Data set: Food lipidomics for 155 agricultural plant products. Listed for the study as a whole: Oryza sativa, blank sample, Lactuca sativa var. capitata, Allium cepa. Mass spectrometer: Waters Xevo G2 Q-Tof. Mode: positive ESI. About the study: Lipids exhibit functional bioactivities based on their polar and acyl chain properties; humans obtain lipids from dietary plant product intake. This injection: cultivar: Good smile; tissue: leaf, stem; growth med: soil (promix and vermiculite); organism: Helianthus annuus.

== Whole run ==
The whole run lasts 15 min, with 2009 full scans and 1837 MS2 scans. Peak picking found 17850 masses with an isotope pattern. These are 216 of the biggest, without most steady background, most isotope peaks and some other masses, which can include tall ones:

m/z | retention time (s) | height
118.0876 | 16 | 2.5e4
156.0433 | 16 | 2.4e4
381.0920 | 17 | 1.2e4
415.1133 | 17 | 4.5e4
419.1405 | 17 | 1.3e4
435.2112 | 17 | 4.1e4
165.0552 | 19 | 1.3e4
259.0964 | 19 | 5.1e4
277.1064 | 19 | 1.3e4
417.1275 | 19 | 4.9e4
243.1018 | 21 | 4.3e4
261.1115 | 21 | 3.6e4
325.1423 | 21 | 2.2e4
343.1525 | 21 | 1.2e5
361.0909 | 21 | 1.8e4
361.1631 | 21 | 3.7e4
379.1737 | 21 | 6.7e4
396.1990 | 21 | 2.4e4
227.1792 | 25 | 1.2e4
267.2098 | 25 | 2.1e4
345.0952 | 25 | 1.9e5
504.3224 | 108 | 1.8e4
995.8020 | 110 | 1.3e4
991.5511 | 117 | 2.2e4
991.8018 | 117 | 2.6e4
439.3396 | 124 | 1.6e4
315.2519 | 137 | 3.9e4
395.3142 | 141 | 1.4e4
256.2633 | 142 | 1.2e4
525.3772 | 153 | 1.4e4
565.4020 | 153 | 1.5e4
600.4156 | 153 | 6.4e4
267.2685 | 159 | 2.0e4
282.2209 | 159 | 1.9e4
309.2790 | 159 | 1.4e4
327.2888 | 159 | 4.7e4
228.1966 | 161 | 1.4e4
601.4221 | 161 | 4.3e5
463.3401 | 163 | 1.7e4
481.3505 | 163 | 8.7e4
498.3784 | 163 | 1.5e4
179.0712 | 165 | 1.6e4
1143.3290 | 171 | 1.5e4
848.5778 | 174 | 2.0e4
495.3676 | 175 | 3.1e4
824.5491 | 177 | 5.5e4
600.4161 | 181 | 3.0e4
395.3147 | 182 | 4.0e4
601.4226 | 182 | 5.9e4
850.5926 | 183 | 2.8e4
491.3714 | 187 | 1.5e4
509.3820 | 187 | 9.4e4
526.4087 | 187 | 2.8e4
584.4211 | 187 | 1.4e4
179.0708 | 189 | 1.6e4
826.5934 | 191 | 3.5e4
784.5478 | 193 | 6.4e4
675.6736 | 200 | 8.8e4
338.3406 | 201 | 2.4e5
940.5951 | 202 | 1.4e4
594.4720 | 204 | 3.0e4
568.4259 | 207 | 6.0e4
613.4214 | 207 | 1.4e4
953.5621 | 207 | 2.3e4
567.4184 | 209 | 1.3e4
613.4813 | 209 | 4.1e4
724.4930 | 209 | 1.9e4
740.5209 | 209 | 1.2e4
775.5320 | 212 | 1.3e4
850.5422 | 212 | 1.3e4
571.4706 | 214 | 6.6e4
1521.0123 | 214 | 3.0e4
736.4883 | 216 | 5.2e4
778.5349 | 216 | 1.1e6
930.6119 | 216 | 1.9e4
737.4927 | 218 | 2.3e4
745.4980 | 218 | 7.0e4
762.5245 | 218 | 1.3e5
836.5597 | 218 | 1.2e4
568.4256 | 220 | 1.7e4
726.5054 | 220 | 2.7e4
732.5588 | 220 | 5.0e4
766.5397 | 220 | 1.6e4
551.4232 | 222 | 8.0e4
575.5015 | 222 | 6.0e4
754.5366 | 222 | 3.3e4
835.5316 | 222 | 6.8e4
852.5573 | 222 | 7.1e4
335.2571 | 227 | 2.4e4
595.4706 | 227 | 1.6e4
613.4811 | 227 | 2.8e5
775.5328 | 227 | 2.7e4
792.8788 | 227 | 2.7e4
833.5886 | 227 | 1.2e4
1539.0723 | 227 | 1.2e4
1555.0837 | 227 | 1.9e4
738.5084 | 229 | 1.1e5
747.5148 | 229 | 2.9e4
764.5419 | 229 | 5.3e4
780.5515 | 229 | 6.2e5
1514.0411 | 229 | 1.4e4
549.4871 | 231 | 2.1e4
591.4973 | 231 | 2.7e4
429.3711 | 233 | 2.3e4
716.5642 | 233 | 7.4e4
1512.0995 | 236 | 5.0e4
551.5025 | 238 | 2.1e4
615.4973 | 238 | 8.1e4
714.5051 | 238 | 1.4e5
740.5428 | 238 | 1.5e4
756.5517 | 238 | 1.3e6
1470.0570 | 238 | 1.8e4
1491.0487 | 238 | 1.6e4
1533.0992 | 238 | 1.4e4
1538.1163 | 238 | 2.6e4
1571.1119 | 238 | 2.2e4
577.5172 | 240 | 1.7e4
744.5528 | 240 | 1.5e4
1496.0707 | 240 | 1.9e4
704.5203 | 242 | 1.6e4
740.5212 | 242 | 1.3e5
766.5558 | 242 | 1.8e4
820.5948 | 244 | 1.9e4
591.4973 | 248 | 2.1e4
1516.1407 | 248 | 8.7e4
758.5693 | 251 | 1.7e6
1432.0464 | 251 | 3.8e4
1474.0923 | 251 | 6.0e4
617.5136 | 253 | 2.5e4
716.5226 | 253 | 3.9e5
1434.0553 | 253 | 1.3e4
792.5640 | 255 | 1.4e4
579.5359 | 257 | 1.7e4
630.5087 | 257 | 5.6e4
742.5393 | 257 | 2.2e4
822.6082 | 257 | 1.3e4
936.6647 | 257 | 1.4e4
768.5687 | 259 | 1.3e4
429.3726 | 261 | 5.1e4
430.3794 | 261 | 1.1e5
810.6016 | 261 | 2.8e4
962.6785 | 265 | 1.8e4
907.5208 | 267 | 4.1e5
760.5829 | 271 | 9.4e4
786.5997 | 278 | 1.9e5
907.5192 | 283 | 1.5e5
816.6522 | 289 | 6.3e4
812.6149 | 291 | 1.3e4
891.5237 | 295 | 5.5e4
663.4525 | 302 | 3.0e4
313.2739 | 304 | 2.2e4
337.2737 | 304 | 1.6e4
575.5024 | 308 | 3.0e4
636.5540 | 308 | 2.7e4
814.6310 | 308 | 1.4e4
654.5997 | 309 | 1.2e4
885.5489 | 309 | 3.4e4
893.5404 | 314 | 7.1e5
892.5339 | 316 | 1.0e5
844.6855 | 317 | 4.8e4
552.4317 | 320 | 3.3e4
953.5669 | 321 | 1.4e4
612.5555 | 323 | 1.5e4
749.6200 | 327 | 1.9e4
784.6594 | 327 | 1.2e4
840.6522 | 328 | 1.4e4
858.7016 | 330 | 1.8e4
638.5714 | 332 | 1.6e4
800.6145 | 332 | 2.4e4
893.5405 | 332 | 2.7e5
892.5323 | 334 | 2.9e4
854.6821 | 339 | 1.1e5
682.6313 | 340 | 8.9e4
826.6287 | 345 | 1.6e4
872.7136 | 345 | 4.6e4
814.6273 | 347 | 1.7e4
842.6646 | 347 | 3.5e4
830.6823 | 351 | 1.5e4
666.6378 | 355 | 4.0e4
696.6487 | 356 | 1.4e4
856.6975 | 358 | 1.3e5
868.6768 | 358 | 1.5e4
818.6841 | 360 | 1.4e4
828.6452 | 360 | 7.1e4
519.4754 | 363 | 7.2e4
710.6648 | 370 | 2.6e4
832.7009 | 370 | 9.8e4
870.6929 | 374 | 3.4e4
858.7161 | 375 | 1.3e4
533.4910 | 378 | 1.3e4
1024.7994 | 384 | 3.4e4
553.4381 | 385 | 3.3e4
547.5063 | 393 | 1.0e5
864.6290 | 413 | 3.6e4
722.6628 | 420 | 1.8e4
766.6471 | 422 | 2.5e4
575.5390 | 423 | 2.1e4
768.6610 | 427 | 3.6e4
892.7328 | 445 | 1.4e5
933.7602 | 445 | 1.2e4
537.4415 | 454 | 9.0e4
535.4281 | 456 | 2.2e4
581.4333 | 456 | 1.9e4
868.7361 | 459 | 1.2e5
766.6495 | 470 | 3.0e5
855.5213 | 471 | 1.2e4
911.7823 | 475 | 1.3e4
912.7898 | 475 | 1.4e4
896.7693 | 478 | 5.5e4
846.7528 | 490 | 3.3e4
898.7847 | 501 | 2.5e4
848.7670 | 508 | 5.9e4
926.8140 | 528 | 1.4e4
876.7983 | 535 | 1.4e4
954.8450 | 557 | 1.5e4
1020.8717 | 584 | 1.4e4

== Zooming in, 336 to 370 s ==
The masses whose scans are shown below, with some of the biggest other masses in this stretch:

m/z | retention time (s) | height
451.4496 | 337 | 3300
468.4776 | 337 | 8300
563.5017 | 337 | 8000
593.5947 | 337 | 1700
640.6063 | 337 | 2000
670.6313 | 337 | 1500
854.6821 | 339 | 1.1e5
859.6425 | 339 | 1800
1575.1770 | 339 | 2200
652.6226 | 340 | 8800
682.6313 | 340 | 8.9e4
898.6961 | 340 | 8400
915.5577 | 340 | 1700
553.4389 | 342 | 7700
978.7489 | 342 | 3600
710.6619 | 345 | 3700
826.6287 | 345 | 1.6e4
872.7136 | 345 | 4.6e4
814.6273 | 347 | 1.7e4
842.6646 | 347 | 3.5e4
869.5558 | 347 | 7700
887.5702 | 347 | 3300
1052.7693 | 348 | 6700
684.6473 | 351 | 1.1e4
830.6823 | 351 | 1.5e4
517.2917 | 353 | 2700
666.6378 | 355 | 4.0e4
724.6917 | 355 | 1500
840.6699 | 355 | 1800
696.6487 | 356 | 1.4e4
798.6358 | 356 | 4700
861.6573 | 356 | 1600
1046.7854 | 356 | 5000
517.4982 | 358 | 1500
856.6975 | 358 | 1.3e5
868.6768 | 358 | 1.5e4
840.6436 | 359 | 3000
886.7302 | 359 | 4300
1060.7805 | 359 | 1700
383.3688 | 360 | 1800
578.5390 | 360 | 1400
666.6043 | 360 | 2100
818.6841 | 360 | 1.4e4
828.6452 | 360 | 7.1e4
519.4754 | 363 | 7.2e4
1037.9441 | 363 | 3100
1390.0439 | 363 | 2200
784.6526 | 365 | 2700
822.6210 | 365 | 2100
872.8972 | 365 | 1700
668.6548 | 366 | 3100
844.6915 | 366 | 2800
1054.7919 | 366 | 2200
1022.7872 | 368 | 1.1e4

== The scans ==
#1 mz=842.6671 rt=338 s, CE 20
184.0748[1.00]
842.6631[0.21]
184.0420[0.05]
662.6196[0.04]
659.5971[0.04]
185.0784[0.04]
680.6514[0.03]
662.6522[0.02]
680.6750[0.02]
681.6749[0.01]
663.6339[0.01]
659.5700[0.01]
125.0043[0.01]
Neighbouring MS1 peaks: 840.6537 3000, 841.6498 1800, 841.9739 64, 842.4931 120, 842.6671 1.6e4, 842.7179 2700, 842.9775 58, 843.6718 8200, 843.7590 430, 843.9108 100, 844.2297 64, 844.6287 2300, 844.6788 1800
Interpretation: C48H93NO8P+; most likely C48H92NO8P as [M+H]+. No structure assigned. Confidence 0.98. Likely class: Glycerophospholipids.
Peak formulas, by exact mass: 184.0748 = C12H10NO+; 842.6631 = C48H93NO8P+ precursor

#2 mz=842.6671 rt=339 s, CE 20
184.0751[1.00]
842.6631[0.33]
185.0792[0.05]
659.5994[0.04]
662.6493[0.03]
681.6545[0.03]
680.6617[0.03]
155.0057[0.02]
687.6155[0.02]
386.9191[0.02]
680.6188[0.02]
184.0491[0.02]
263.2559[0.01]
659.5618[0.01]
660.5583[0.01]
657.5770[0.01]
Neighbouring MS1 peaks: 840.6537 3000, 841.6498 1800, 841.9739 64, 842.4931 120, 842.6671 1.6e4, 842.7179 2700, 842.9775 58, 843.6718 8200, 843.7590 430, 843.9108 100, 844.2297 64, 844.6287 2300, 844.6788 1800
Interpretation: C48H93NO8P+; most likely C48H92NO8P as [M+H]+. No structure assigned. Confidence 0.98. Likely class: Glycerophospholipids.
Peak formulas, by exact mass: 184.0751 = C12H10NO+; 659.5994 = C43H79O4+ (loss of C5H14NO4P); 842.6631 = C48H93NO8P+ precursor

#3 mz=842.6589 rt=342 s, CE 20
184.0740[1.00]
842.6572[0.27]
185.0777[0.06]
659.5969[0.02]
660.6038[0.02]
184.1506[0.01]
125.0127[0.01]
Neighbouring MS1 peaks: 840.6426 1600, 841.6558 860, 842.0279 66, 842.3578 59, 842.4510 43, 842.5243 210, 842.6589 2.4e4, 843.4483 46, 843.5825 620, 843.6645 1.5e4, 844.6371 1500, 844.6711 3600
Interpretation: Level 3: PC 40:2 | C48H92NO8P | [M+H]+.
Peak formulas, by exact mass: 184.0740 = C5H15NO4P+; 842.6572 = C48H93NO8P+ precursor

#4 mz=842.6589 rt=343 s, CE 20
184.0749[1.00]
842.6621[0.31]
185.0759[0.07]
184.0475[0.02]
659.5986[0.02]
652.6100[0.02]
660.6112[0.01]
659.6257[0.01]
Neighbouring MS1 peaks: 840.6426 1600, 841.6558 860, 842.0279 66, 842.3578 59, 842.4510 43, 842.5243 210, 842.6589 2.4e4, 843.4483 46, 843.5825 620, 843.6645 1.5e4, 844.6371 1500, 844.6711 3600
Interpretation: Level 3: PC 40:2 | C48H92NO8P | [M+H]+.
Peak formulas, by exact mass: 184.0749 = C12H10NO+; 842.6621 = C48H93NO8P+ precursor

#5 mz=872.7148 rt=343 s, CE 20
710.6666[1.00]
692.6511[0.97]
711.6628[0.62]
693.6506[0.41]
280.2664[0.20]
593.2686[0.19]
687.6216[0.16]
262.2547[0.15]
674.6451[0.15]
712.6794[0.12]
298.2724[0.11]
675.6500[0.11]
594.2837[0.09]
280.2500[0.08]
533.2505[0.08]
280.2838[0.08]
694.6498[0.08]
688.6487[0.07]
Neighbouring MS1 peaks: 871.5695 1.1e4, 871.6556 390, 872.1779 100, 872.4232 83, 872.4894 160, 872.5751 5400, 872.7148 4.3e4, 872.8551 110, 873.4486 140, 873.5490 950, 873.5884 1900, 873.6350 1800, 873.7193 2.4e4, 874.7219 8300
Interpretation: C50H98NO10+; most likely C50H97NO10 as [M+H]+. No structure assigned. Confidence 0.97. Likely class: Sphingolipids.
Peak formulas, by exact mass: 262.2547 = C18H32N+; 298.2724 = C18H36NO2+; 674.6451 = C44H84NO3+ (loss of C6H14O7); 688.6487 = C41H86NO6+ (loss of C9H12O4); 692.6511 = C44H86NO4+ (loss of C6H12O6); 693.6506 = C48H85O2+; 694.6498 = C47H84NO2+; 710.6666 = C44H88NO5+ (loss of C6H10O5); 711.6628 = C48H87O3+; 712.6794 = C44H90NO5+ (loss of C6H8O5)

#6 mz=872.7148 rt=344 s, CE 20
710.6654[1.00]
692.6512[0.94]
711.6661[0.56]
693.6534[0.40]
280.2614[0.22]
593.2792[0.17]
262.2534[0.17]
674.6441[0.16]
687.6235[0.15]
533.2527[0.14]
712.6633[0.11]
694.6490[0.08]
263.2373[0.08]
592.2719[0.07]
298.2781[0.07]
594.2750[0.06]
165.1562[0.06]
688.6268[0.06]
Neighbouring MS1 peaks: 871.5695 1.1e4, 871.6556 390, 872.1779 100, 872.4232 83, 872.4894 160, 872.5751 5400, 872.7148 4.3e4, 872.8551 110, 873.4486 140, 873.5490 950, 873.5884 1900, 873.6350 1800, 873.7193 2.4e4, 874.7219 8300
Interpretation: C50H98NO10+; most likely C50H97NO10 as [M+H]+. No structure assigned. Confidence 0.98.
Peak formulas, by exact mass: 262.2534 = C18H32N+; 263.2373 = C18H31O+; 674.6441 = C44H84NO3+ (loss of C6H14O7); 692.6512 = C44H86NO4+ (loss of C6H12O6); 694.6490 = C47H84NO2+; 710.6654 = C44H88NO5+ (loss of C6H10O5); 711.6661 = C48H87O3+; 712.6633 = C47H86NO3+

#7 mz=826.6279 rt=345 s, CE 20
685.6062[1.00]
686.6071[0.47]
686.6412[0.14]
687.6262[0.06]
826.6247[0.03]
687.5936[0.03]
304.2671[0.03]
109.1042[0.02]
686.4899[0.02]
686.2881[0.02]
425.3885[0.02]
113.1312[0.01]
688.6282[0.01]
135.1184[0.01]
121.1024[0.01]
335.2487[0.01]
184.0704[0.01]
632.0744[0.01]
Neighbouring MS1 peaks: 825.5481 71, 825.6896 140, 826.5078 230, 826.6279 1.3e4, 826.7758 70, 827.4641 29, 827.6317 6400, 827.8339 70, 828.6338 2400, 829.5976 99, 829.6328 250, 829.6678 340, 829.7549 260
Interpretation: Fragments are those of a phosphatidylethanolamine. Mass fits PE 42:3, C47H88NO8P, as [M+H]+.
Peak formulas, by exact mass: 687.6262 = C45H83O4+ (loss of C2H6NO4P); 826.6247 = C47H89NO8P+ precursor

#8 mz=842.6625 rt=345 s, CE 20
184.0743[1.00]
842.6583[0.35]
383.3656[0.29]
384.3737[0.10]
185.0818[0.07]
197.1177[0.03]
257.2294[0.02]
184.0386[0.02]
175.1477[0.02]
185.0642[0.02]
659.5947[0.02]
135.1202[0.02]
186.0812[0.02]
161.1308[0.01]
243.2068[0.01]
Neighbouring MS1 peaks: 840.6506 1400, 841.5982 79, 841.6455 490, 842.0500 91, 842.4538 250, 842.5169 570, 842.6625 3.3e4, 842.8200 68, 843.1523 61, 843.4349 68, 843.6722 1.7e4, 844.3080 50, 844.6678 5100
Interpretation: Level 3: PC 40:2 | C48H92NO8P | [M+H]+. Sum composition; the individual chains are not resolved.
Peak formulas, by exact mass: 184.0743 = C5H15NO4P+; 185.0818 = C9H13O4+; 383.3656 = C28H47+; 842.6583 = C48H93NO8P+ precursor

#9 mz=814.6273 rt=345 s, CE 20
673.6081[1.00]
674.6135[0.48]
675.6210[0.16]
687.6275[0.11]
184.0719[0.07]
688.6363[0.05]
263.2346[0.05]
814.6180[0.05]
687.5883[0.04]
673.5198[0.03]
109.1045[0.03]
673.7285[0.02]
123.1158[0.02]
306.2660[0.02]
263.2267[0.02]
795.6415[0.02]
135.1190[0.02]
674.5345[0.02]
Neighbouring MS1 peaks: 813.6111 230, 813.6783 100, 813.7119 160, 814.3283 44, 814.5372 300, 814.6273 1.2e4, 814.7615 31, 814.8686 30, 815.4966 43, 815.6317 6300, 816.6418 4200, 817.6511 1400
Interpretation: Ion formula C46H89NO8P+; adduct and structure open. Confidence 0.98. Likely class: Glycerophospholipids.
Peak formulas, by exact mass: 687.6275 = C45H83O4+ (loss of CH6NO4P)

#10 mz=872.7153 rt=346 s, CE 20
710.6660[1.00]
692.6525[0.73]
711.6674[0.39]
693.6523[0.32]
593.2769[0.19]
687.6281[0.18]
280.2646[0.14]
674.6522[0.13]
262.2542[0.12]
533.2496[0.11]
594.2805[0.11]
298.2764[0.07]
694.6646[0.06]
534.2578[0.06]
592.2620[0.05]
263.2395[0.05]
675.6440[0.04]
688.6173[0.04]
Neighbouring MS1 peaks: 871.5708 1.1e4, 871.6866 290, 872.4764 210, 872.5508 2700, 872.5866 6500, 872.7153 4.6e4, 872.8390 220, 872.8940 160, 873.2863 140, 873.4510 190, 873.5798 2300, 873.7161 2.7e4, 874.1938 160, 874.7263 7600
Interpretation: C50H98NO10+; most likely C50H97NO10 as [M+H]+. No structure assigned. Confidence 0.95. Likely class: Sphingolipids.
Peak formulas, by exact mass: 262.2542 = C18H32N+; 280.2646 = C18H34NO+; 675.6440 = C48H83O+; 692.6525 = C44H86NO4+ (loss of C6H12O6); 693.6523 = C48H85O2+; 710.6660 = C44H88NO5+ (loss of C6H10O5)

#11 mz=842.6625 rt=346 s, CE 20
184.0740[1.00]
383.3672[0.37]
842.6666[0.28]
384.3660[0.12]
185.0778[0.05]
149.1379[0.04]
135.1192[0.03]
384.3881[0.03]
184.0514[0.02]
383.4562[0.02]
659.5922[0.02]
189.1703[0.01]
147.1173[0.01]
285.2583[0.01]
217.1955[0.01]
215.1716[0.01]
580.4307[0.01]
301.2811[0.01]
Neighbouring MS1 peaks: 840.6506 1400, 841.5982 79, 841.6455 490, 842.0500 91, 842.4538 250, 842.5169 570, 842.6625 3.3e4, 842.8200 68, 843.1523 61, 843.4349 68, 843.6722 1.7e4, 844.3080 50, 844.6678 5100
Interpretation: [M+H]+ of PC 40:2, C48H92NO8P (rule-based lipid annotation).
Peak formulas, by exact mass: 184.0740 = C5H15NO4P+; 383.3672 = C28H47+; 842.6666 = C48H93NO8P+ precursor

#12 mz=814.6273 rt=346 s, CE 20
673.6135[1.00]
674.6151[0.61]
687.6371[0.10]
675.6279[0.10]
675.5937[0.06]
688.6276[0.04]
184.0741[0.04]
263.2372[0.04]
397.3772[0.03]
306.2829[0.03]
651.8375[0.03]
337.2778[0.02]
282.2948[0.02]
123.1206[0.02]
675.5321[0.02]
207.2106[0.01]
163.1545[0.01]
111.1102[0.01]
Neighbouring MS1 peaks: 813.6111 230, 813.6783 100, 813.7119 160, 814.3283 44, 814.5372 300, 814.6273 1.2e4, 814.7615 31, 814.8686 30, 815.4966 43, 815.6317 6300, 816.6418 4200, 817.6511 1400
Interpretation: [M+H]+ of PE 41:2, C46H88NO8P (rule-based lipid annotation).
Peak formulas, by exact mass: 673.6135 = C44H81O4+ (loss of C2H8NO4P); 675.5937 = C43H79O5+ (loss of C3H10NO3P); 675.6279 = C44H83O4+ (loss of C2H6NO4P)

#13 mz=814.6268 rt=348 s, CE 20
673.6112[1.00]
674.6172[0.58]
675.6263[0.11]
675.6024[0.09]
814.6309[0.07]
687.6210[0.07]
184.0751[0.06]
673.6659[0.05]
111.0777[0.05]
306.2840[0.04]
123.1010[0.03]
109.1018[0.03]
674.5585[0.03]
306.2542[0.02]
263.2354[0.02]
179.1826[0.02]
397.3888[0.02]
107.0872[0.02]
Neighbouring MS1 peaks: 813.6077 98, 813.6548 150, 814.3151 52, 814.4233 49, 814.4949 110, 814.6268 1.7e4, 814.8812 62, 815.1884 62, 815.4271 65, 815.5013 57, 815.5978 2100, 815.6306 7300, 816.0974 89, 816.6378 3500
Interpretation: Ion formula C46H89NO8P+; adduct and structure open. Confidence 0.98. Likely class: Glycerophospholipids.
Peak formulas, by exact mass: 184.0751 = C12H10NO+; 673.6112 = C44H81O4+ (loss of C2H8NO4P); 674.6172 = C40H85NO4P+ (loss of C6H4O4); 675.6024 = C40H84O5P+ (loss of C6H5NO3); 675.6263 = C44H83O4+ (loss of C2H6NO4P); 814.6309 = C46H89NO8P+ precursor

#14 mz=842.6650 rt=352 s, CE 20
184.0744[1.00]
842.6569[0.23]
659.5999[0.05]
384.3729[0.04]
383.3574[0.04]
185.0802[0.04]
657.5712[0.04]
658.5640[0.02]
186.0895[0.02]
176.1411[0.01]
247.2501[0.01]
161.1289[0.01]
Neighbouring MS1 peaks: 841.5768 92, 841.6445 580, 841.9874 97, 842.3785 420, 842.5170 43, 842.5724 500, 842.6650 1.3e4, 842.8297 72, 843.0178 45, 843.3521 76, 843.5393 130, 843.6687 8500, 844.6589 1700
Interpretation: Level 3: PC 40:2 | C48H92NO8P | [M+H]+.
Peak formulas, by exact mass: 659.5999 = C43H79O4+ (loss of C5H14NO4P); 842.6569 = C48H93NO8P+ precursor

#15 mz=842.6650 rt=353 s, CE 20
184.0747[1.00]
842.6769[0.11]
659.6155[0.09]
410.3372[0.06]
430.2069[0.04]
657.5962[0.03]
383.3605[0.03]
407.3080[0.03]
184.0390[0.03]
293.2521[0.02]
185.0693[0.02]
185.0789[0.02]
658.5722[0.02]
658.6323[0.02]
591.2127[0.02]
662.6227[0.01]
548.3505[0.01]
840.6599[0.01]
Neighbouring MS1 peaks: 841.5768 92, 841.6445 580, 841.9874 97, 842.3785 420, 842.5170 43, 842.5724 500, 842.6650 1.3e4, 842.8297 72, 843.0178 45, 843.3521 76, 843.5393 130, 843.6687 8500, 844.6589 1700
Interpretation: phosphatidylcholine; PC 40:2; C48H92NO8P; [M+H]+.
Peak formulas, by exact mass: 184.0747 = C12H10NO+; 410.3372 = C21H49NO4P+

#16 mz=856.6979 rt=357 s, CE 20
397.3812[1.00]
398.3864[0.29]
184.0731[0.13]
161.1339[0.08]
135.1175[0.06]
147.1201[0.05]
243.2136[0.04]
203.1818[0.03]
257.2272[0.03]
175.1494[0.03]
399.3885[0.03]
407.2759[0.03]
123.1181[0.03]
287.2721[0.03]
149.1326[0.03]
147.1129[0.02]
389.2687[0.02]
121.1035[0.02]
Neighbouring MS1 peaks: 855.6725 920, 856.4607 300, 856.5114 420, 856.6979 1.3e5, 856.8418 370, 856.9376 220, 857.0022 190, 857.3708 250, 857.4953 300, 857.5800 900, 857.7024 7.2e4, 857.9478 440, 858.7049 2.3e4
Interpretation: C53H90O7, seen as [M+NH4]+: *OCC1OC(OC2CCC3(C)C(=CCC4C3CCC3(C)C(C(C)CCC(CC)C(C)C)CCC43)C2)C(O)C(O)C1O with * = one 18:2 acyl chain.
Peak formulas, by exact mass: 135.1175 = C10H15+; 149.1326 = C11H17+; 175.1494 = C13H19+; 389.2687 = C24H37O4+; 397.3812 = C29H49+; 407.2759 = C31H35+

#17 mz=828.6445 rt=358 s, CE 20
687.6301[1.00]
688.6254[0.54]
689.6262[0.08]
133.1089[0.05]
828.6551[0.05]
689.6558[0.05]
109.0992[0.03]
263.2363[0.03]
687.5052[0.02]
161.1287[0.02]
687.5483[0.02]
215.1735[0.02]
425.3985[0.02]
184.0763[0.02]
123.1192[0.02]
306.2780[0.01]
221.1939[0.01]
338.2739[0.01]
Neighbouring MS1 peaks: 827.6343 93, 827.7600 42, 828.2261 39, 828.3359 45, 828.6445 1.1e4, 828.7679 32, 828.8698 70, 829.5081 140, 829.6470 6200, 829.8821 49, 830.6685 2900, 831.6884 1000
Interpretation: PE 42:2, C47H90NO8P, [M+H]+; phosphatidylethanolamine by its class-specific fragments.
Peak formulas, by exact mass: 687.6301 = C45H83O4+ (loss of C2H8NO4P); 688.6254 = C44H82NO4+ (loss of C3H9O4P); 828.6551 = C47H91NO8P+ precursor

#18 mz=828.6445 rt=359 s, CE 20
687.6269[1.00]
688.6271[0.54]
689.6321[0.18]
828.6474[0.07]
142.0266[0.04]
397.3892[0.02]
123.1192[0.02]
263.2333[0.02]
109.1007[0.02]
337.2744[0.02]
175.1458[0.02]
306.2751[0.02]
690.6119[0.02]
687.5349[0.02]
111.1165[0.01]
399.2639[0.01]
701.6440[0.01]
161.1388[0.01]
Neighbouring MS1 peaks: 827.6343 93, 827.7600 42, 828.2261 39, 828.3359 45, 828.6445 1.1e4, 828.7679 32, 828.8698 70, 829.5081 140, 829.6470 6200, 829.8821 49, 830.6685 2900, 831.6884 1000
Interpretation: Lipid: PE 42:2 (C47H90NO8P, [M+H]+).
Peak formulas, by exact mass: 687.6269 = C45H83O4+ (loss of C2H8NO4P); 688.6271 = C44H82NO4+ (loss of C3H9O4P); 828.6474 = C47H91NO8P+ precursor

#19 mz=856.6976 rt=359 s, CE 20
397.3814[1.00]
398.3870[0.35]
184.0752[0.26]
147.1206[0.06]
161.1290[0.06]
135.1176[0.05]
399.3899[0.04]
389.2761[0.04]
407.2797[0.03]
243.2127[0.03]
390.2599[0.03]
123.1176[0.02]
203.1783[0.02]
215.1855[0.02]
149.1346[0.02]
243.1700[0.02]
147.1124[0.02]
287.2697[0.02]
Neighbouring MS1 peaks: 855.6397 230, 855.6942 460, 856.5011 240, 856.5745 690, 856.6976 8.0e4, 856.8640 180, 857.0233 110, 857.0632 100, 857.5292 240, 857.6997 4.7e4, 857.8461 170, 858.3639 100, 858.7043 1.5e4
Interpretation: Ion formula C53H94NO7+; adduct and structure open. Confidence 0.97. Likely class: Steroids and steroid derivatives.
Peak formulas, by exact mass: 135.1176 = C10H15+; 184.0752 = C12H10NO+; 397.3814 = C29H49+

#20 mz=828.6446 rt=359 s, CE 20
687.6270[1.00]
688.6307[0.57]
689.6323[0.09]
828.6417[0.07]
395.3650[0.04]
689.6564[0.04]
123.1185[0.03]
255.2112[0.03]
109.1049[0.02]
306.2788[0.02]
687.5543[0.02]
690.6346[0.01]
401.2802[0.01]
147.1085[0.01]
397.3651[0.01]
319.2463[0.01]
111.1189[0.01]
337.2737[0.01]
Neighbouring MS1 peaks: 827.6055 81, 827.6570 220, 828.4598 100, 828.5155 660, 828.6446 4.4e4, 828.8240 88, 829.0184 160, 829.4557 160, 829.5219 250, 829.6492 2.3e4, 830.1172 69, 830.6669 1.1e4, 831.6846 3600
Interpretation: phosphatidylethanolamine; PE 42:2; C47H90NO8P; [M+H]+. Only the total of carbons and double bonds is known.
Peak formulas, by exact mass: 395.3650 = C29H47+; 687.6270 = C45H83O4+ (loss of C2H8NO4P); 828.6417 = C47H91NO8P+ precursor

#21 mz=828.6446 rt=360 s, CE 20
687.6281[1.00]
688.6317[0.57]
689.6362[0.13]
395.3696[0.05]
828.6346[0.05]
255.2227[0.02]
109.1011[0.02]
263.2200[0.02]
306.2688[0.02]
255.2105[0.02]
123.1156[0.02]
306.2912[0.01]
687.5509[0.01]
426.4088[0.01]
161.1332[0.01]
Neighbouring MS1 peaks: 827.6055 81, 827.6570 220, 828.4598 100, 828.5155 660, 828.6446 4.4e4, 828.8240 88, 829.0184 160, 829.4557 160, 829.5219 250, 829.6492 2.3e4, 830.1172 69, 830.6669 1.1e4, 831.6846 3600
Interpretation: Lipid: PE 42:2 (C47H90NO8P, [M+H]+).
Peak formulas, by exact mass: 395.3696 = C29H47+; 687.6281 = C45H83O4+ (loss of C2H8NO4P)

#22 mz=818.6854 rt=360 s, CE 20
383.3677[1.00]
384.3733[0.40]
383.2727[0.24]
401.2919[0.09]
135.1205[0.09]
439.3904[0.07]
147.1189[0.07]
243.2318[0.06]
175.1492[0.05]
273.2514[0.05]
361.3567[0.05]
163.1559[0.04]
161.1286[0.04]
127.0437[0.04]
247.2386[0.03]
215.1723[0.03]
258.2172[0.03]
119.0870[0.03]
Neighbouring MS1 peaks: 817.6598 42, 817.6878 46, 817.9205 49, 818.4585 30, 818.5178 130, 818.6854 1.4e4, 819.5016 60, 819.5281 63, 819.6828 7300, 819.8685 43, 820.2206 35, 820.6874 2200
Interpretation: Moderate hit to Glucopyranoside, (3beta,24R)-ergost-5-en-3-yl, 6-hexadecanoate, CCCCCCCCCCCCCCCC(=O)OCC1OC(OC2CCC3(C)C(=CCC4C3CCC3(C)C(C(C)CCC(C)C(C)C)CCC43)C2)C(O)C(O)C1O; C50H88O7 as [M+NH4]+. The formula is firmer than the structure. Chain isomers are possible. Class: Lipids and lipid-like molecules > Steroids and steroid derivatives.
Peak formulas, by exact mass: 175.1492 = C13H19+; 243.2318 = C15H31O2+; 383.2727 = C29H35+; 383.3677 = C28H47+

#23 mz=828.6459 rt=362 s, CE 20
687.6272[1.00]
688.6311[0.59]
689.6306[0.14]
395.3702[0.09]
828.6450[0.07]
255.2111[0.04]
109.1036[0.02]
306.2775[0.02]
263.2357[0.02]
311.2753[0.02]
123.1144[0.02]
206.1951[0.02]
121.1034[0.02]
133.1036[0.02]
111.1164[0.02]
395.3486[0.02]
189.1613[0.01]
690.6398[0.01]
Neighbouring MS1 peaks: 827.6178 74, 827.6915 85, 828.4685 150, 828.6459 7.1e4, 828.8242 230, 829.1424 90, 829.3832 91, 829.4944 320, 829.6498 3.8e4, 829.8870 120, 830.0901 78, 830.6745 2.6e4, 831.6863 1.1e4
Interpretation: [M+H]+ of PE 42:2, C47H90NO8P (rule-based lipid annotation).
Peak formulas, by exact mass: 255.2111 = C19H27+; 687.6272 = C45H83O4+ (loss of C2H8NO4P); 828.6450 = C47H91NO8P+ precursor

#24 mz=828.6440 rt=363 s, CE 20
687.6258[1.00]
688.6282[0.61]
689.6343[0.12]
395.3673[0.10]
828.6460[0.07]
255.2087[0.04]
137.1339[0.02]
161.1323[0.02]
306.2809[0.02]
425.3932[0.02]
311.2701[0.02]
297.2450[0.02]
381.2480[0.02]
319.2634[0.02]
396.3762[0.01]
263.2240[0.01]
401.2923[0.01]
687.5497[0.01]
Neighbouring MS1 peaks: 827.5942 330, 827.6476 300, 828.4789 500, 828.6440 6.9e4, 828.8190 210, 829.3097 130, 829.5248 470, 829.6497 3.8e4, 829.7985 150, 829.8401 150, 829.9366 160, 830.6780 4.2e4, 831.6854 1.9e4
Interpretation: Lipid: PE 42:2 (C47H90NO8P, [M+H]+).
Peak formulas, by exact mass: 395.3673 = C29H47+; 687.6258 = C45H83O4+ (loss of C2H8NO4P); 828.6460 = C47H91NO8P+ precursor

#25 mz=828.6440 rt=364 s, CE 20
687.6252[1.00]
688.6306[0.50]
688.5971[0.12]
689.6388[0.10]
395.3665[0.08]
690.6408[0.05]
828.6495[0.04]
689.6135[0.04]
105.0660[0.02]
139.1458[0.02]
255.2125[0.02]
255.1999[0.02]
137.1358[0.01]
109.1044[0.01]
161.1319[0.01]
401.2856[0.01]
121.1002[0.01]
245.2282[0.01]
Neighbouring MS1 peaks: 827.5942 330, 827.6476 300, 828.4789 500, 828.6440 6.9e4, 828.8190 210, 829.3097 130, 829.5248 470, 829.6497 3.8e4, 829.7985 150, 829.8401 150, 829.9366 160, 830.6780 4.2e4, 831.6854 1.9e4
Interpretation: PE 42:2, C47H90NO8P, [M+H]+; phosphatidylethanolamine by its class-specific fragments.
Peak formulas, by exact mass: 395.3665 = C29H47+; 687.6252 = C45H83O4+ (loss of C2H8NO4P); 688.5971 = C40H83NO5P+ (loss of C7H8O3); 828.6495 = C47H91NO8P+ precursor

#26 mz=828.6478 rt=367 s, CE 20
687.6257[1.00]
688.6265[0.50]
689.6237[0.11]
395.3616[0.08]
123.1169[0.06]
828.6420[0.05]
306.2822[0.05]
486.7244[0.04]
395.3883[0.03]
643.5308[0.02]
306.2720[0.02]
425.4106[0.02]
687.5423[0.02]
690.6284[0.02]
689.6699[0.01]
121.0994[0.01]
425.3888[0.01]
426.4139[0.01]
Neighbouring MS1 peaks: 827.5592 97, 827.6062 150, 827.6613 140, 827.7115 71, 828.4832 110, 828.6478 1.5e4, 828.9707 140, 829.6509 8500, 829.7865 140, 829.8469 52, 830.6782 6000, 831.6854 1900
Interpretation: PE 42:2, C47H90NO8P, [M+H]+; phosphatidylethanolamine by its class-specific fragments. Sum composition; the individual chains are not resolved.
Peak formulas, by exact mass: 123.1169 = C9H15+; 687.6257 = C45H83O4+ (loss of C2H8NO4P); 828.6420 = C47H91NO8P+ precursor

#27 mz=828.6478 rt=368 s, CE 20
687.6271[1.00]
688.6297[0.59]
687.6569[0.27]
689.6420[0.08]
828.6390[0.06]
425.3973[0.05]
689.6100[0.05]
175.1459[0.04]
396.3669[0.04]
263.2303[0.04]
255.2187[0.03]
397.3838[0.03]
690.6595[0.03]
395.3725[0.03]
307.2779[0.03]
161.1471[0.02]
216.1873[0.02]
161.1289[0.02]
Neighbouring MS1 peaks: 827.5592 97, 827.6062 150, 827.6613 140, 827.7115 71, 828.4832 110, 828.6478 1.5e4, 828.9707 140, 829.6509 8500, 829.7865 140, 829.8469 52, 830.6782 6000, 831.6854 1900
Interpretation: [M+H]+ of PE 42:2, C47H90NO8P (rule-based lipid annotation).
Peak formulas, by exact mass: 425.3973 = C27H53O3+; 687.6271 = C45H83O4+ (loss of C2H8NO4P); 689.6100 = C44H81O5+ (loss of C3H10NO3P); 689.6420 = C45H85O4+ (loss of C2H6NO4P); 828.6390 = C47H91NO8P+ precursor

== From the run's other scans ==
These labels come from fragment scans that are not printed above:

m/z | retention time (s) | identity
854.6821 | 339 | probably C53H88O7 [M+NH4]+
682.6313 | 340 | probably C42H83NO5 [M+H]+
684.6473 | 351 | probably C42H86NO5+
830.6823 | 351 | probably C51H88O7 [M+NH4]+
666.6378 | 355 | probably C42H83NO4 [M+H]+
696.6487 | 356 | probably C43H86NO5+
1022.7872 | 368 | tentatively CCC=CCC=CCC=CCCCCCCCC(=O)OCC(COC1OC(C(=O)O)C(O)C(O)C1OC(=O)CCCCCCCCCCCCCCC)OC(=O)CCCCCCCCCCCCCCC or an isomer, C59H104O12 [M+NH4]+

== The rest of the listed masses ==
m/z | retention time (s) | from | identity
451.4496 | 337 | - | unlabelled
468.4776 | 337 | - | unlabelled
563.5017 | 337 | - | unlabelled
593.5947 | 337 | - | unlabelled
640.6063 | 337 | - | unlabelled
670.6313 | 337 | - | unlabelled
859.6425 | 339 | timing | probably [M+Na]+ of the molecule that gives 854.6821 (C53H88O7)
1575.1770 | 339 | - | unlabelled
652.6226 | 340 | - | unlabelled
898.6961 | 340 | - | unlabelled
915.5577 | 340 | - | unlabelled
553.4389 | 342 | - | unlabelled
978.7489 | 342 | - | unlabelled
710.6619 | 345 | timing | probably an in-source fragment of the molecule that gives 872.7136 (C50H97NO10)
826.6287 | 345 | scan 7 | PE 42:3, C47H88NO8P [M+H]+
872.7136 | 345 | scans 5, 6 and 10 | probably C50H97NO10 [M+H]+
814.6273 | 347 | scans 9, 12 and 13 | PE 41:2, C46H88NO8P [M+H]+
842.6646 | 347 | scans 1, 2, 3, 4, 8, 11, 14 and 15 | PC 40:2, C48H92NO8P [M+H]+
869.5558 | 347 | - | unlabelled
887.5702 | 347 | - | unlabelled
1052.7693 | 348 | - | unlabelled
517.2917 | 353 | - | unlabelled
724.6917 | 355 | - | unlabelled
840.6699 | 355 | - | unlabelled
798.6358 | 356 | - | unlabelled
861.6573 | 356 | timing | probably [M+Na]+ of the molecule that gives 856.6975 (C53H90O7)
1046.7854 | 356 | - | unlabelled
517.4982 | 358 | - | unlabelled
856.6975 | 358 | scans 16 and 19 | probably C53H90O7 [M+NH4]+
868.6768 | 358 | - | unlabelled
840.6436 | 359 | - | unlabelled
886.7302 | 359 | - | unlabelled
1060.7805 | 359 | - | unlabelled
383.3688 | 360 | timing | probably an in-source fragment of the molecule that gives 818.6841 (C50H88O7)
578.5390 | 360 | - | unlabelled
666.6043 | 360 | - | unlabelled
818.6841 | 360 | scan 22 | tentatively Glucopyranoside, (3beta,24R)-ergost-5-en-3-yl, 6-hexadecanoate or an isomer, C50H88O7 [M+NH4]+
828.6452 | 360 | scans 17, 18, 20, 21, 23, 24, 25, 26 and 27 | PE 42:2, C47H90NO8P [M+H]+
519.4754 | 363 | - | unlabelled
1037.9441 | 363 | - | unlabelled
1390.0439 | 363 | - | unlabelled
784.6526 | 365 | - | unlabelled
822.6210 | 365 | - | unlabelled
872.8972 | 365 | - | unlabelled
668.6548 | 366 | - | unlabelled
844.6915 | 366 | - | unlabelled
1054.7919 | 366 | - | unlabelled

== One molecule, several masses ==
- At 339 s, 2 masses probably come from one molecule, C53H88O7: 854.6821 [M+NH4]+ and 859.6425 [M+Na]+.
- At 345 s, 2 masses probably come from one molecule, C50H97NO10: 872.7136 [M+H]+ and 710.6619 fragment.
- At 358 s, 2 masses probably come from one molecule, C53H90O7: 856.6975 [M+NH4]+ and 861.6573 [M+Na]+.
- At 360 s, 2 masses probably come from one molecule, tentatively Glucopyranoside, (3beta,24R)-ergost-5-en-3-yl, 6-hexadecanoate or an isomer (C50H88O7): 818.6841 [M+NH4]+ and 383.3688 fragment.